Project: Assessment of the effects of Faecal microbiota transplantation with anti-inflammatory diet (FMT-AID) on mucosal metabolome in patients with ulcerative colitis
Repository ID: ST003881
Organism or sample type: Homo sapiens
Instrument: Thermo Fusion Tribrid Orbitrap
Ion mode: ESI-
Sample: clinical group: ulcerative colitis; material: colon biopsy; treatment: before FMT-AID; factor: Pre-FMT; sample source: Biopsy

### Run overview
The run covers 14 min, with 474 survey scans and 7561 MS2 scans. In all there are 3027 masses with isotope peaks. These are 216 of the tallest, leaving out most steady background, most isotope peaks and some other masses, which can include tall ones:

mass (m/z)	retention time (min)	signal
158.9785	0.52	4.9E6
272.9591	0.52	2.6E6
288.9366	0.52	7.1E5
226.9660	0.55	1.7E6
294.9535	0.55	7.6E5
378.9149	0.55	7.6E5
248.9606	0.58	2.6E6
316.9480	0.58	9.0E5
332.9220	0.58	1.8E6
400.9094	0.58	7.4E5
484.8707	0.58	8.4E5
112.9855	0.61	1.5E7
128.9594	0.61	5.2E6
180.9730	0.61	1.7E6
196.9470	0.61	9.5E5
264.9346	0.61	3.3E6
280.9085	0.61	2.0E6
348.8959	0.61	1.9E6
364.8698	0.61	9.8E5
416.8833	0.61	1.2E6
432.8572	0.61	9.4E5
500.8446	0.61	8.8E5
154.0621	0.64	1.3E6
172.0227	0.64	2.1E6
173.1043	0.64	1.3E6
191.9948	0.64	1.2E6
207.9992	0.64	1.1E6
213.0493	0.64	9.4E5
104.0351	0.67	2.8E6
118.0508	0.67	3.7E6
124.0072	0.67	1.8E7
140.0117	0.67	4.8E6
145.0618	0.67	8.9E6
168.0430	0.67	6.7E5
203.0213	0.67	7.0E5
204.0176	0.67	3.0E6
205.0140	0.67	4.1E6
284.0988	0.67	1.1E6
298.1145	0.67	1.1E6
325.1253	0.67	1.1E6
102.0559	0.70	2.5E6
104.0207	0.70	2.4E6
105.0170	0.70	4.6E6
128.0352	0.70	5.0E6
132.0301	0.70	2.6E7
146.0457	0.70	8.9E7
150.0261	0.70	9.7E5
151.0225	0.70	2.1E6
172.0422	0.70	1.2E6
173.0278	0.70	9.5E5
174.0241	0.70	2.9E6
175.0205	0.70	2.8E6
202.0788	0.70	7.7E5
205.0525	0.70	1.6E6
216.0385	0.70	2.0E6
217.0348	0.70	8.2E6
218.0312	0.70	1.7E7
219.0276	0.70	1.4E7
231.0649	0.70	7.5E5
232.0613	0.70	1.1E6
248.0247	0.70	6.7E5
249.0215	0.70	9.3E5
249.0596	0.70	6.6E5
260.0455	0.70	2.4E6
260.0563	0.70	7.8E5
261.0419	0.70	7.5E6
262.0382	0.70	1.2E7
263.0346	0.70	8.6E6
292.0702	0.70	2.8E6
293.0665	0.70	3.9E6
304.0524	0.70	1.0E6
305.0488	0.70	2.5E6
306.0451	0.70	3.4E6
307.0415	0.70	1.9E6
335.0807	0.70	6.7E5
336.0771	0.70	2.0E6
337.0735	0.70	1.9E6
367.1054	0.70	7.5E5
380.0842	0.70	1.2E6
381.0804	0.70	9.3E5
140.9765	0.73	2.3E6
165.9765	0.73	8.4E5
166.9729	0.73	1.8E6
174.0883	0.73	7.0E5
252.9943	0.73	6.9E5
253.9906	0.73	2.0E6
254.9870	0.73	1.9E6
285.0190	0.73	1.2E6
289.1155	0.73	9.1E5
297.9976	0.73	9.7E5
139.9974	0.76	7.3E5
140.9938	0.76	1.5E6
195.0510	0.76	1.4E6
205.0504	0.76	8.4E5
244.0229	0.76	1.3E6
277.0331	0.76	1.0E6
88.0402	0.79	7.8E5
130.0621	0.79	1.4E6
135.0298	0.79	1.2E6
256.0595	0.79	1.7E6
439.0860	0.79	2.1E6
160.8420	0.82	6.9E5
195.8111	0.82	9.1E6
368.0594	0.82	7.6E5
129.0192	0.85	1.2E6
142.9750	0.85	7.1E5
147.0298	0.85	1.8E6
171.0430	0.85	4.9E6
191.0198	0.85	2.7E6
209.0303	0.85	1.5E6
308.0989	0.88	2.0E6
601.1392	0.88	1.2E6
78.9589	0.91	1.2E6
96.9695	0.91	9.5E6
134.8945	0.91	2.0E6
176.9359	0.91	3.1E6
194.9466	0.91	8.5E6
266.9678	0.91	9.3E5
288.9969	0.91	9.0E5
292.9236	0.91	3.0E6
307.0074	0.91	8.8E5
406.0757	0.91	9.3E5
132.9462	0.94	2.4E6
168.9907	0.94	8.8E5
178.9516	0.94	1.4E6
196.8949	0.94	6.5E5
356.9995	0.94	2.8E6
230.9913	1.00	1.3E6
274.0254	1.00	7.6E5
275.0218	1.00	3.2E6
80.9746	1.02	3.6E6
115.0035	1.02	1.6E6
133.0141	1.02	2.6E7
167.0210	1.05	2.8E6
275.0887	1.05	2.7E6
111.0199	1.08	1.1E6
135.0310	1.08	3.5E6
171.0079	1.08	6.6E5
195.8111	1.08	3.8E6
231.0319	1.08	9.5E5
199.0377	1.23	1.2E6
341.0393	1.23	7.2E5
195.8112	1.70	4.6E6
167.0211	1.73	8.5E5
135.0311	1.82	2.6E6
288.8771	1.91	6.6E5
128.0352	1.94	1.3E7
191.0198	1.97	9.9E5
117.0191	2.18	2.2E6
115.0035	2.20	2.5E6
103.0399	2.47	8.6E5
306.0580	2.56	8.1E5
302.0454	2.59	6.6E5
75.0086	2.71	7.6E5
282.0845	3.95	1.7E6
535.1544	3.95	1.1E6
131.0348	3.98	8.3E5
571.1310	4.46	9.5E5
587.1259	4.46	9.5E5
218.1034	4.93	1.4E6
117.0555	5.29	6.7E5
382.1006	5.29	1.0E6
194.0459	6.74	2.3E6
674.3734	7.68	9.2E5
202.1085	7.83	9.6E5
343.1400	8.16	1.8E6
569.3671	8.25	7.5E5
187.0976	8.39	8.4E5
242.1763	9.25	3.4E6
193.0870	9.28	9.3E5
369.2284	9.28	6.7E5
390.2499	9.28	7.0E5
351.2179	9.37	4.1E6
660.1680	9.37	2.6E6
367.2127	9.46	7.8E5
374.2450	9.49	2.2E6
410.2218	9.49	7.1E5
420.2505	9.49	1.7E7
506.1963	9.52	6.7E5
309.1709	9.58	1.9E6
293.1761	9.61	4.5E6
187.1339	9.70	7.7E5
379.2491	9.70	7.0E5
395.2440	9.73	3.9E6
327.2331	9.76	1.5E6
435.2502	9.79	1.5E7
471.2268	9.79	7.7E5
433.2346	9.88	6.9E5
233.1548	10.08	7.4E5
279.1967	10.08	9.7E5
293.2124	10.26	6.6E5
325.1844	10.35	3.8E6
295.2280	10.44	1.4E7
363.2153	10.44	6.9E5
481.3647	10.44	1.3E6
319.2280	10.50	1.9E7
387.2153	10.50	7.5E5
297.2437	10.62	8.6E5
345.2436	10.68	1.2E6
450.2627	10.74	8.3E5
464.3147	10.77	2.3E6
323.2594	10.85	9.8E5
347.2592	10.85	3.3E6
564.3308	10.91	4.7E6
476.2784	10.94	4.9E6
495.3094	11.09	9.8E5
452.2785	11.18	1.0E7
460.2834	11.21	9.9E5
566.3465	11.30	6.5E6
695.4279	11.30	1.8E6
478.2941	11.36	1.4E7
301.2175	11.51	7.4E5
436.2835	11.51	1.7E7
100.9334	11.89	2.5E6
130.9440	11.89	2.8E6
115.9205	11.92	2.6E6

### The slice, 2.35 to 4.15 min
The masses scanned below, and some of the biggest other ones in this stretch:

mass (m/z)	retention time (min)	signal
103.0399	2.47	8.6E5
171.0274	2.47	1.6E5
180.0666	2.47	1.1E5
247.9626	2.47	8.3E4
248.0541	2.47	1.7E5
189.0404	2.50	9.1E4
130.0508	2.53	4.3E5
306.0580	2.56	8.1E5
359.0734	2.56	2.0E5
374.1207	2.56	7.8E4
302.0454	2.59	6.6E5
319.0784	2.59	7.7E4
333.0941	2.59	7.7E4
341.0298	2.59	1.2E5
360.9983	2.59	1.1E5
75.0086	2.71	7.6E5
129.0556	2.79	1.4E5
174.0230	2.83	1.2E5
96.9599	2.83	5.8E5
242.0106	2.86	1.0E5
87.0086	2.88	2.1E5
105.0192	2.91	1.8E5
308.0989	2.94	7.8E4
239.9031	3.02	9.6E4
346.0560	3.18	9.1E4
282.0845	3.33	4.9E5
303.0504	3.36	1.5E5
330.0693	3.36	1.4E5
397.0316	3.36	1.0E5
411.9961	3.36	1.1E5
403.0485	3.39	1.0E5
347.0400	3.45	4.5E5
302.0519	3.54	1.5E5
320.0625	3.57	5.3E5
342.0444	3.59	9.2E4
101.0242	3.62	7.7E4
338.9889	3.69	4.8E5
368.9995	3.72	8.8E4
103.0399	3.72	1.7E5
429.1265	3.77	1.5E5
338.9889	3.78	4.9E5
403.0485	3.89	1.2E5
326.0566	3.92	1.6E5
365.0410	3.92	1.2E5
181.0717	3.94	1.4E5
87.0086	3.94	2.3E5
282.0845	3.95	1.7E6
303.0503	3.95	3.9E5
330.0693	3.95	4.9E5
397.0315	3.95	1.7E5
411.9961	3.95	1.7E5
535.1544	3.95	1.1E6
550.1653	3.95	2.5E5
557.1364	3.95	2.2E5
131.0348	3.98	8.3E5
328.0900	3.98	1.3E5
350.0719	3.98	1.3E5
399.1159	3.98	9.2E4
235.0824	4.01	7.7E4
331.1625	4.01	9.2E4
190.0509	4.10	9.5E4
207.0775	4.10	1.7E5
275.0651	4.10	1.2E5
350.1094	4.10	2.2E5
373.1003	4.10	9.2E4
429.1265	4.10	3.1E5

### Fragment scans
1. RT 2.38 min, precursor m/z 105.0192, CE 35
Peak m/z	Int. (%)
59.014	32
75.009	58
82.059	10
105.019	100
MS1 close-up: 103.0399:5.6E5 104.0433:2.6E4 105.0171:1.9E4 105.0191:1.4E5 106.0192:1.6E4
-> Tentative composition C3H5O4-. Confidence 0.71.
Peak formulas, by exact mass: m/z 105.019 C3H5O4- precursor | m/z 75.009 C2H3O3- (CH2O lost) | m/z 59.014 C2H3O2- (CH2O2 lost)

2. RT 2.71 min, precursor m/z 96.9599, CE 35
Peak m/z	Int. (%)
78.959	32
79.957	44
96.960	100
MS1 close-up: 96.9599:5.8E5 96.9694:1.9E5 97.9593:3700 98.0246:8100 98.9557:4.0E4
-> Composition HO4S-; not identified further. Possibly formed in the source. Confidence 0.91.

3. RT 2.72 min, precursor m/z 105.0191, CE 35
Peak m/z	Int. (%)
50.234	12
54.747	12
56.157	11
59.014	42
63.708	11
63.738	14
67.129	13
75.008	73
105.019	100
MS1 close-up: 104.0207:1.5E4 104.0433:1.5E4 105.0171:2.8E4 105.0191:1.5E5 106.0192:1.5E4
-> Composition C3H5O4-; not identified further. Confidence 0.99.
Peak formulas, by exact mass: m/z 105.019 C3H5O4- precursor | m/z 75.008 C2H3O3- (CH2O lost) | m/z 59.014 C2H3O2- (CH2O2 lost)

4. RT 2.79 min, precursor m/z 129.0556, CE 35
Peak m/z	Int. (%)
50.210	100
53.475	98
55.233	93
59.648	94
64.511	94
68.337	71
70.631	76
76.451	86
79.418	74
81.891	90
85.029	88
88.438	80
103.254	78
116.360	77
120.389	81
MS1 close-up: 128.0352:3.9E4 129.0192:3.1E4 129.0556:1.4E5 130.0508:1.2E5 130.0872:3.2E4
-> Composition C6H9O3-; not identified further. This scan alone may not settle the call. Some main peaks are unassigned, so the spectrum may be mixed.

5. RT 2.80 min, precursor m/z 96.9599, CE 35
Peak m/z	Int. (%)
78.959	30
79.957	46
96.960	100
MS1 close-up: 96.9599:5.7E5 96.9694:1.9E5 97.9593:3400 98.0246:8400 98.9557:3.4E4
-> Tentative composition HO4S-. Possibly formed in the source. Confidence 0.89.

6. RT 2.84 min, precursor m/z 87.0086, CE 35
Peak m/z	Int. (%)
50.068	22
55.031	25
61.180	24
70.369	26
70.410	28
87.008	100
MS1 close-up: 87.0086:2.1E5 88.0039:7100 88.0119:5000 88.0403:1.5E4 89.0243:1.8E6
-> Composition C3H3O3-; not identified further. Possibly formed in the source. Some main peaks are unassigned, so the spectrum may be mixed.

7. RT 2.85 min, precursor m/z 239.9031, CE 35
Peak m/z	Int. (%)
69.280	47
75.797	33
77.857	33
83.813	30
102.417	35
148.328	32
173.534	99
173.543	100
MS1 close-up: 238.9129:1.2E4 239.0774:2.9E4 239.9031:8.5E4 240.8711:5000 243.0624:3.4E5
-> Reads as inorganic or metal-containing ion. This scan alone may not settle the call. Confidence 0.78.

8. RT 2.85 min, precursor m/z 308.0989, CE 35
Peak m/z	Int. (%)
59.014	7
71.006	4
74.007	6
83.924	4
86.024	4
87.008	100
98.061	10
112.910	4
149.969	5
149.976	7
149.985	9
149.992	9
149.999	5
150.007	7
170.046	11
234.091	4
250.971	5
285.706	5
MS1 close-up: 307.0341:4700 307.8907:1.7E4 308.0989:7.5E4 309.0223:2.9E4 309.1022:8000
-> [M-H]- of C11H19NO9; best candidate, uncertain: N-acetylneuraminate, CC(=O)NC1C(O)CC(O)(C(=O)O)OC1C(O)C(O)CO. Confidence 0.66. Likely class: Organooxygen compounds.
Peak formulas, by exact mass: m/z 170.046 C7H8NO4- (C4H10O5 lost) | m/z 149.969 C2NO7- (C9H18O2 lost) | m/z 98.061 C5H8NO- | m/z 87.008 C3H3O3- | m/z 86.024 C3H4NO2- | m/z 59.014 C2H3O2-
Structure candidates for C11H19NO9 [M-H]-, most likely first: N-acetylneuraminate, CC(=O)NC1C(O)CC(O)(C(=O)O)OC1C(O)C(O)CO: 66% | Aceneuramic acid, CC(=O)NC(C(O)CC(=O)C(=O)O)C(O)C(O)C(O)CO: 6% | other: 28%

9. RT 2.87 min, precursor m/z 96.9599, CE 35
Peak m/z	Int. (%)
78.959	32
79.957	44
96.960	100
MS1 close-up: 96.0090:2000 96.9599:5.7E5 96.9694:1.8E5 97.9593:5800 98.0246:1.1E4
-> Composition HO4S-; not identified further. Possibly formed in the source. Confidence 0.98.

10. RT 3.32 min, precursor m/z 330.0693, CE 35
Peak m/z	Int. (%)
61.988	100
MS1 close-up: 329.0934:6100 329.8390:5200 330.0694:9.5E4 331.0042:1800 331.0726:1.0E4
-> Precursor ion composition C10H12N5O8-; no structure assigned.

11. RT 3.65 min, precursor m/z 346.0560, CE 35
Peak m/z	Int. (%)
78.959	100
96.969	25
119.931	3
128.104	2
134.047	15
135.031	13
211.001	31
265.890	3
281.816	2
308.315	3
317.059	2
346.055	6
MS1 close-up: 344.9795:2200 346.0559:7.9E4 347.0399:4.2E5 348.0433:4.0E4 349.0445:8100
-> [M-H]- of C10H14N5O7P: 3'-AMP, Nc1ncnc2c1ncn2C1OC(CO)C(OP(=O)(O)O)C1O, or an isomer much like it. Confidence 0.94.
Peak formulas, by exact mass: m/z 346.055 C10H13N5O7P- precursor | m/z 211.001 C5H8O7P- (C5H5N5 lost) | m/z 135.031 C5H3N4O- | m/z 134.047 C5H4N5- | m/z 96.969 H2O4P- | m/z 78.959 O3P-

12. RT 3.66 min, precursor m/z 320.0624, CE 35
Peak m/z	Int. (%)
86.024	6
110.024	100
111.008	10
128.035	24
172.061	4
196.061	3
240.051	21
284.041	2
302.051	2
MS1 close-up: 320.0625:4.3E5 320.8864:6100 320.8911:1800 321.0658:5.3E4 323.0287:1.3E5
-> Likely formula C11H15NO10 ([M-H]-, ion C11H14NO10-). Confidence 1.00.
Peak formulas, by exact mass: m/z 240.051 C10H10NO6- (CH4O4 lost) | m/z 128.035 C5H6NO3- (C6H8O7 lost) | m/z 111.008 C5H3O3- | m/z 110.024 C5H4NO2- | m/z 86.024 C3H4NO2-
Structure candidates for C11H15NO10 [M-H]-, most likely first: O=C(O)CCC(NC(=O)CC(O)(CC(=O)O)C(=O)O)C(=O)O: 47% | O=C(O)CCC(NC(=O)C(O)(CC(=O)O)CC(=O)O)C(=O)O: 30% | other: 23%

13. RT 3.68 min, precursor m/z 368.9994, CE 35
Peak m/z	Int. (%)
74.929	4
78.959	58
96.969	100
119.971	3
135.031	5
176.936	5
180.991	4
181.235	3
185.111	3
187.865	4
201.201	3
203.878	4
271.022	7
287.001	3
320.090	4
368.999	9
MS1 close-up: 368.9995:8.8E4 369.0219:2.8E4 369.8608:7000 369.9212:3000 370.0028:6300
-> Likely formula C7H16O13P2 ([M-H]-, ion C7H15O13P2-). Confidence 0.97. Likely class: Organooxygen compounds.
Peak formulas, by exact mass: m/z 368.999 C7H15O13P2- precursor | m/z 271.022 C7H12O9P- (H3PO4 lost) | m/z 96.969 H2O4P- | m/z 78.959 O3P-
Structure candidates for C7H16O13P2 [M-H]-, most likely first: sedoheptulose 1,7-bisphosphate, O=C(COP(=O)(O)O)C(O)C(O)C(O)C(O)COP(=O)(O)O: 15% | O=P(O)(O)OCC1OC(O)(COP(=O)(O)O)C(O)C(O)C1O (in silico): 9% | O=C(CO)C(O)C(O)C(O)C(O)COP(=O)(O)OP(=O)(O)O: 6% | glycero-manno-heptose 1,7-bisphosphate, O=P(O)(O)OCC(O)C1OC(OP(=O)(O)O)C(O)C(O)C1O: 4% | other: 66%

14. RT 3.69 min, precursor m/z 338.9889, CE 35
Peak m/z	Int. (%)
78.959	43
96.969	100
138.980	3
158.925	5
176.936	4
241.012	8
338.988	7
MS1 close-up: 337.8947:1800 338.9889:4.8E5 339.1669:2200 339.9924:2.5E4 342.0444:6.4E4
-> Likely formula C6H14O12P2 ([M-H]-, ion C6H13O12P2-). Confidence 0.99.
Peak formulas, by exact mass: m/z 338.988 C6H13O12P2- precursor | m/z 241.012 C6H10O8P- (H3PO4 lost) | m/z 96.969 H2O4P- | m/z 78.959 O3P-

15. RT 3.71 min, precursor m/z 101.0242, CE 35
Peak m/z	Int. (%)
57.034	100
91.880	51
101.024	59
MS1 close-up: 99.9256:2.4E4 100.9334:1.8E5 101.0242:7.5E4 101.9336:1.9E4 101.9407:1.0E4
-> Likely formula C4H6O3 ([M-H]-, ion C4H5O3-). Confidence 0.95.
Peak formulas, by exact mass: m/z 101.024 C4H5O3- precursor | m/z 57.034 C3H5O- (CO2 lost)
Structure candidates for C4H6O3 [M-H]-, most likely first: Acetoacetic acid, CC(=O)CC(=O)O: 16% | 2-hydroxy-2-butenoic acid, CC=C(O)C(=O)O: 11% | Succinic acid semialdehyde, O=CCCC(=O)O: 10% | 3-hydroxy-2-methylprop-2-enoic acid, CC(=CO)C(=O)O: 8% | other: 55%

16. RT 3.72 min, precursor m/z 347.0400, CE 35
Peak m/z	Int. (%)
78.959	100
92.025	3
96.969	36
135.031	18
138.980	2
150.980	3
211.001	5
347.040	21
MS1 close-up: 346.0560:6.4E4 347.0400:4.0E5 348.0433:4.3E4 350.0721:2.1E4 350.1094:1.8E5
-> [M-H]-, C10H13N4O8P, O=c1[nH]cnc2c1ncn2C1OC(COP(=O)(O)O)C(O)C1O, Inosine-5'-monophosphate [level 2].
Peak formulas, by exact mass: m/z 347.040 C10H12N4O8P- precursor | m/z 211.001 C5H8O7P- (C5H4N4O lost) | m/z 150.980 C3H4O5P- (C7H8N4O3 lost) | m/z 138.980 C2H4O5P- | m/z 135.031 C5H3N4O- | m/z 96.969 H2O4P- dihydrogen phosphate | m/z 92.025 C4H2N3- | m/z 78.959 O3P- metaphosphate

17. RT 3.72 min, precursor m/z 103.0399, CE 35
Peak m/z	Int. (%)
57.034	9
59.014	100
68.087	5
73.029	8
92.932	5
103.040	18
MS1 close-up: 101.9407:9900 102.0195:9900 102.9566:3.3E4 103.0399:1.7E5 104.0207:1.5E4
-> Composition C4H7O3-; not identified further. Confidence 1.00.
Peak formulas, by exact mass: m/z 103.040 C4H7O3- precursor | m/z 73.029 C3H5O2- (CH2O lost) | m/z 59.014 C2H3O2- (C2H4O lost) | m/z 57.034 C3H5O- (CH2O2 lost)

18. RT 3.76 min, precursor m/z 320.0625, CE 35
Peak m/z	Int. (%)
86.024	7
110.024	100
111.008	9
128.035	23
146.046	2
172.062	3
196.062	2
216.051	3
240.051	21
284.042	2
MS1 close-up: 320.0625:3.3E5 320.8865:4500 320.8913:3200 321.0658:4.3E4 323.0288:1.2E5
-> Likely formula C11H15NO10 ([M-H]-, ion C11H14NO10-). Confidence 1.00. Likely class: Carboxylic acids and derivatives.
Peak formulas, by exact mass: m/z 240.051 C10H10NO6- (CH4O4 lost) | m/z 128.035 C5H6NO3- (C6H8O7 lost) | m/z 111.008 C5H3O3- | m/z 110.024 C5H4NO2- | m/z 86.024 C3H4NO2-
Structure candidates for C11H15NO10 [M-H]-, most likely first: O=C(O)CCC(NC(=O)CC(O)(CC(=O)O)C(=O)O)C(=O)O: 47% | O=C(O)CCC(NC(=O)C(O)(CC(=O)O)CC(=O)O)C(=O)O: 30% | other: 23%

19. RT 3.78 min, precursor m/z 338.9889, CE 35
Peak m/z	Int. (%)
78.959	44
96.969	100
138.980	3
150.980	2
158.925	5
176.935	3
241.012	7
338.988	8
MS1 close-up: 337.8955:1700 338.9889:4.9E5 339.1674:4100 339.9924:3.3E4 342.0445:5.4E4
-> Likely formula C6H14O12P2 ([M-H]-, ion C6H13O12P2-). Confidence 0.99.
Peak formulas, by exact mass: m/z 338.988 C6H13O12P2- precursor | m/z 241.012 C6H10O8P- (H3PO4 lost) | m/z 96.969 H2O4P- | m/z 78.959 O3P-

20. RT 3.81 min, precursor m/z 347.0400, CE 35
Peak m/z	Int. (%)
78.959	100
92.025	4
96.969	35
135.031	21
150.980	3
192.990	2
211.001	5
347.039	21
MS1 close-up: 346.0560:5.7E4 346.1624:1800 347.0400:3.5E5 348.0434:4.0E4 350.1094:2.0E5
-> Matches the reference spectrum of Inosine-5'-monophosphate. Formula C10H13N4O8P, ion [M-H]-, structure O=c1[nH]cnc2c1ncn2C1OC(COP(=O)(O)O)C(O)C1O.
Peak formulas, by exact mass: m/z 347.039 C10H12N4O8P- precursor | m/z 211.001 C5H8O7P- (C5H4N4O lost) | m/z 192.990 C5H6O6P- (C5H6N4O2 lost) | m/z 150.980 C3H4O5P- (C7H8N4O3 lost) | m/z 135.031 C5H3N4O- | m/z 96.969 H2O4P- dihydrogen phosphate | m/z 92.025 C4H2N3- | m/z 78.959 O3P- metaphosphate

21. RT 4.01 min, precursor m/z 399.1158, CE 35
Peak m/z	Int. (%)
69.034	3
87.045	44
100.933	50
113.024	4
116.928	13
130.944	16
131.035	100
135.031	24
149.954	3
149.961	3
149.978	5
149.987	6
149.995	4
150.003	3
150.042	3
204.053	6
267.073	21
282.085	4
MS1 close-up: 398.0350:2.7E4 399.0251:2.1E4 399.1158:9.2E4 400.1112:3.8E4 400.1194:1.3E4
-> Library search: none. Formula: undetermined. Losses from the precursor: C5H8O4 to 267.073.

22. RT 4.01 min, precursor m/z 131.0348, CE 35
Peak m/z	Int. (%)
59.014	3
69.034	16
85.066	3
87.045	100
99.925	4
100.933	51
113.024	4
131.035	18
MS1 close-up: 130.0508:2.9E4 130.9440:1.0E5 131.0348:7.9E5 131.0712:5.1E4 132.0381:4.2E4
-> [M-H]- of C5H8O4; best candidate, uncertain: Glutaric acid, O=C(O)CCCC(=O)O. Confidence 0.58. Likely class: Fatty Acyls.
Peak formulas, by exact mass: m/z 131.035 C5H7O4- precursor | m/z 113.024 C5H5O3- (H2O lost) | m/z 87.045 C4H7O2- (CO2 lost) | m/z 69.034 C4H5O- (CH2O3 lost)
Structure candidates for C5H8O4 [M-H]-, most likely first: Glutaric acid, O=C(O)CCCC(=O)O: 58% | other: 42%

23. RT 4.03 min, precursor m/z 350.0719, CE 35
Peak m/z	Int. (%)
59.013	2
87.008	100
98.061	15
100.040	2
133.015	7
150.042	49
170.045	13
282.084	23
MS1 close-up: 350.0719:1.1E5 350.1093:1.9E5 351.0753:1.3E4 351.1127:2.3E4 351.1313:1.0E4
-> [M-H+HCOONa]- of C10H13N5O5; best candidate, uncertain: Guanosine, Nc1nc2c(ncn2C2OC(CO)C(O)C2O)c(=O)[nH]1. Confidence 0.61. Likely class: Purine nucleosides. Another ion of the same compound would help confirm this. The spectrum may be mixed.
Peak formulas, by exact mass: m/z 282.084 C10H12N5O5- (CHNaO2 lost) | m/z 150.042 C5H4N5O- | m/z 98.061 C5H8NO- | m/z 87.008 C3H3O3-

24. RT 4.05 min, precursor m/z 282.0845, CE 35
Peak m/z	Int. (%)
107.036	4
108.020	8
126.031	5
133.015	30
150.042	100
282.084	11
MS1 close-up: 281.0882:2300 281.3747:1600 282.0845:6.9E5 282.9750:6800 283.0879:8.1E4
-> Comes out with scan 23, and the two masses fit one molecule, C10H13N5O5, as [M-H+HCOONa]- there and [M-H]- here. [M-H]- of Guanosine (C10H13N5O5); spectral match. N=c1nc(O)c2ncn(C3OC(CO)C(O)C3O)c2[nH]1 No standard was run, so an isomer is possible.
Peak formulas, by exact mass: m/z 282.084 C10H12N5O5- precursor | m/z 150.042 C5H4N5O- (C5H8O4 lost) | m/z 126.031 C4H4N3O2- (C6H8N2O3 lost) | m/z 108.020 C4H2N3O- (C6H10N2O4 lost) | m/z 107.036 C4H3N4- (C6H9NO5 lost)

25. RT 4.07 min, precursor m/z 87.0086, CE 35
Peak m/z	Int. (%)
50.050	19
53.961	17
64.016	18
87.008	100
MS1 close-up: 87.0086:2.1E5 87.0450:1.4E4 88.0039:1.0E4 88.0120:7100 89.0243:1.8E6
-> Tentative composition C3H3O3-. Possibly formed in the source.

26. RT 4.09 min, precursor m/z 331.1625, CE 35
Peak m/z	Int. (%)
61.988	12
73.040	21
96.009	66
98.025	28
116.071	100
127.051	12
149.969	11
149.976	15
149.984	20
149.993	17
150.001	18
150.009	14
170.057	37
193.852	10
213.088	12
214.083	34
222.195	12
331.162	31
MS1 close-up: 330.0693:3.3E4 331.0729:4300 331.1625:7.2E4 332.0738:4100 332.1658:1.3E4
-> Composition C13H23N4O6-; not identified further. This scan alone may not settle the call. Confidence 0.98.
Peak formulas, by exact mass: m/z 331.162 C13H23N4O6- precursor | m/z 214.083 C8H12N3O4- (C5H11NO2 lost) | m/z 213.088 C9H13N2O4- (C4H10N2O2 lost) | m/z 170.057 C6H8N3O3- (C7H15NO3 lost) | m/z 127.051 C5H7N2O2- | m/z 116.071 C5H10NO2- | m/z 98.025 C4H4NO2- | m/z 96.009 C4H2NO2- | m/z 73.040 C2H5N2O-

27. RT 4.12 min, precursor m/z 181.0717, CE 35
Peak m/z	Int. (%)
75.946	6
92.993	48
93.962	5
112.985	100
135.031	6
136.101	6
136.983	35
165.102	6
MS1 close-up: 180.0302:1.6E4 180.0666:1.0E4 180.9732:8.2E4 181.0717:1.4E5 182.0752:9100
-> Tentative composition C6H13O6-. Some main peaks are unassigned, so the spectrum may be mixed.

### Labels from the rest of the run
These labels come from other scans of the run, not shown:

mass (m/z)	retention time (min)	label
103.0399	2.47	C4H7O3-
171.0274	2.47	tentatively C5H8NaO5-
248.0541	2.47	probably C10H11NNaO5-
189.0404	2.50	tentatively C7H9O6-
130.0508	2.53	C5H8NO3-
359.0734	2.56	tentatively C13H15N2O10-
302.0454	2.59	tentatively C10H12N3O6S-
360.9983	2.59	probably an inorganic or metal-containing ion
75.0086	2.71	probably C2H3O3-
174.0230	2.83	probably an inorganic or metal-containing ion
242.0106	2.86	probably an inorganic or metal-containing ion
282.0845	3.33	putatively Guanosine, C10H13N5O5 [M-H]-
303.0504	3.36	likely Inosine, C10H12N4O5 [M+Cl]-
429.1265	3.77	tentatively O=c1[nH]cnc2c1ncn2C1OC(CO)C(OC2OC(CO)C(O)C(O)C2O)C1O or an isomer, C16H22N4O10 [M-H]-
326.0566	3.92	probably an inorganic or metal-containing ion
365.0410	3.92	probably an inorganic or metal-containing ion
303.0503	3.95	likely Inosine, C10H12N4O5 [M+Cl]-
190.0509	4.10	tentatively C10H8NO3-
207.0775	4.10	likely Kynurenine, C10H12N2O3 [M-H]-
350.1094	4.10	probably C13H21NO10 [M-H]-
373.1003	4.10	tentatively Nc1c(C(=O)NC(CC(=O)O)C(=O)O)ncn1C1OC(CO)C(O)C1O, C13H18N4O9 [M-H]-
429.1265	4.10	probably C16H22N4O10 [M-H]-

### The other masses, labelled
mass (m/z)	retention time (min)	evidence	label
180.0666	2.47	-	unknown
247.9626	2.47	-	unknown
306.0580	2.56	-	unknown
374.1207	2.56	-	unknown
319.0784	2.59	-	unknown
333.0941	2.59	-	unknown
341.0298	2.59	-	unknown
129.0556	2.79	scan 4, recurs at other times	probably C6H9O3- (the spectrum may be mixed) (perhaps background, or a peak's tail)
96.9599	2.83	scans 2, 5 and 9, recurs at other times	probably HO4S- (perhaps background, or a peak's tail)
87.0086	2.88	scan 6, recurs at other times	probably C3H3O3- (the spectrum may be mixed) (perhaps background, or a peak's tail)
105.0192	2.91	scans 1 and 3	tentatively C3H5O4-
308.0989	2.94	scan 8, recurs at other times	tentatively N-acetylneuraminate, C11H19NO9 [M-H]- (perhaps background, or a peak's tail)
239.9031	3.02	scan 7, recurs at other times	probably an inorganic or metal-containing ion (perhaps background, or a peak's tail)
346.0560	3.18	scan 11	3'-AMP or an isomer, C10H14N5O7P [M-H]-
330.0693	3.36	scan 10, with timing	probably [M+NO3]- of the molecule that gives 303.0504 (likely Inosine)
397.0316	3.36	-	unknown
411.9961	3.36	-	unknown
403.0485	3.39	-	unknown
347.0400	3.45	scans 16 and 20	putatively Inosine-5'-monophosphate, C10H13N4O8P [M-H]-
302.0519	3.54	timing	probably [M-H-H2O]- of the molecule that gives 320.0625 (C11H15NO10)
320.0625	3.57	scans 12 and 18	probably C11H15NO10 [M-H]-
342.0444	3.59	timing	probably [M+Na-2H]- of the molecule that gives 320.0625 (C11H15NO10)
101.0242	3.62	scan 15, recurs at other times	probably C4H6O3 [M-H]- (perhaps background, or a peak's tail)
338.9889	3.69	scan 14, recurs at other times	probably C6H14O12P2 [M-H]- (perhaps background, or a peak's tail)
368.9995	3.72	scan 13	probably C7H16O13P2 [M-H]-
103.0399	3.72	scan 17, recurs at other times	C4H7O3- (perhaps background, or a peak's tail)
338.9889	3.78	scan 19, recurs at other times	probably C6H14O12P2 [M-H]- (perhaps background, or a peak's tail)
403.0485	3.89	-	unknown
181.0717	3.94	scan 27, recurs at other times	tentatively C6H13O6- (the spectrum may be mixed) (perhaps background, or a peak's tail)
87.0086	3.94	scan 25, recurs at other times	tentatively C3H3O3- (perhaps background, or a peak's tail)
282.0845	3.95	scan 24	putatively Guanosine, C10H13N5O5 [M-H]-
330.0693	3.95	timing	probably [M+NO3]- of the molecule that gives 303.0503 (likely Inosine)
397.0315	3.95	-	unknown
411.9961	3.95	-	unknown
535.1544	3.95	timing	probably [2M-H]- of the molecule that gives 303.0503 (likely Inosine)
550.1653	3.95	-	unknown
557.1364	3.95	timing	probably [2M+Na-2H]- of the molecule that gives 303.0503 (likely Inosine)
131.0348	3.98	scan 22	tentatively Glutaric acid, C5H8O4 [M-H]-
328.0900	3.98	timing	probably [M+HCOO]- of the molecule that gives 282.0845 (putatively Guanosine)
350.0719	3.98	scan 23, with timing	probably [M-H+HCOONa]- of the molecule that gives 282.0845 (putatively Guanosine)
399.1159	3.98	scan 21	unknown
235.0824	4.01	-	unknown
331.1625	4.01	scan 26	probably C13H23N4O6-
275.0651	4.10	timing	probably [M-H+HCOONa]- of the molecule that gives 207.0775 (likely Kynurenine)

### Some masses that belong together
- At 3.36 min, 2 masses probably come from one molecule, likely Inosine (C10H12N4O5): 303.0504 [M+Cl]- and 330.0693 [M+NO3]-.
- At 3.57 min, 3 masses probably come from one molecule, C11H15NO10: 320.0625 [M-H]-, 342.0444 [M+Na-2H]- and 302.0519 [M-H-H2O]-.
- At 3.95 min, 3 masses probably come from one molecule, putatively Guanosine (C10H13N5O5): 282.0845 [M-H]-, 328.0900 [M+HCOO]- and 350.0719 [M-H+HCOONa]-.
- At 3.95 min, 4 masses probably come from one molecule, likely Inosine (C10H12N4O5): 303.0503 [M+Cl]-, 330.0693 [M+NO3]-, 535.1544 [2M-H]- and 557.1364 [2M+Na-2H]-.
- At 4.10 min, 2 masses probably come from one molecule, likely Kynurenine (C10H12N2O3): 207.0775 [M-H]- and 275.0651 [M-H+HCOONa]-.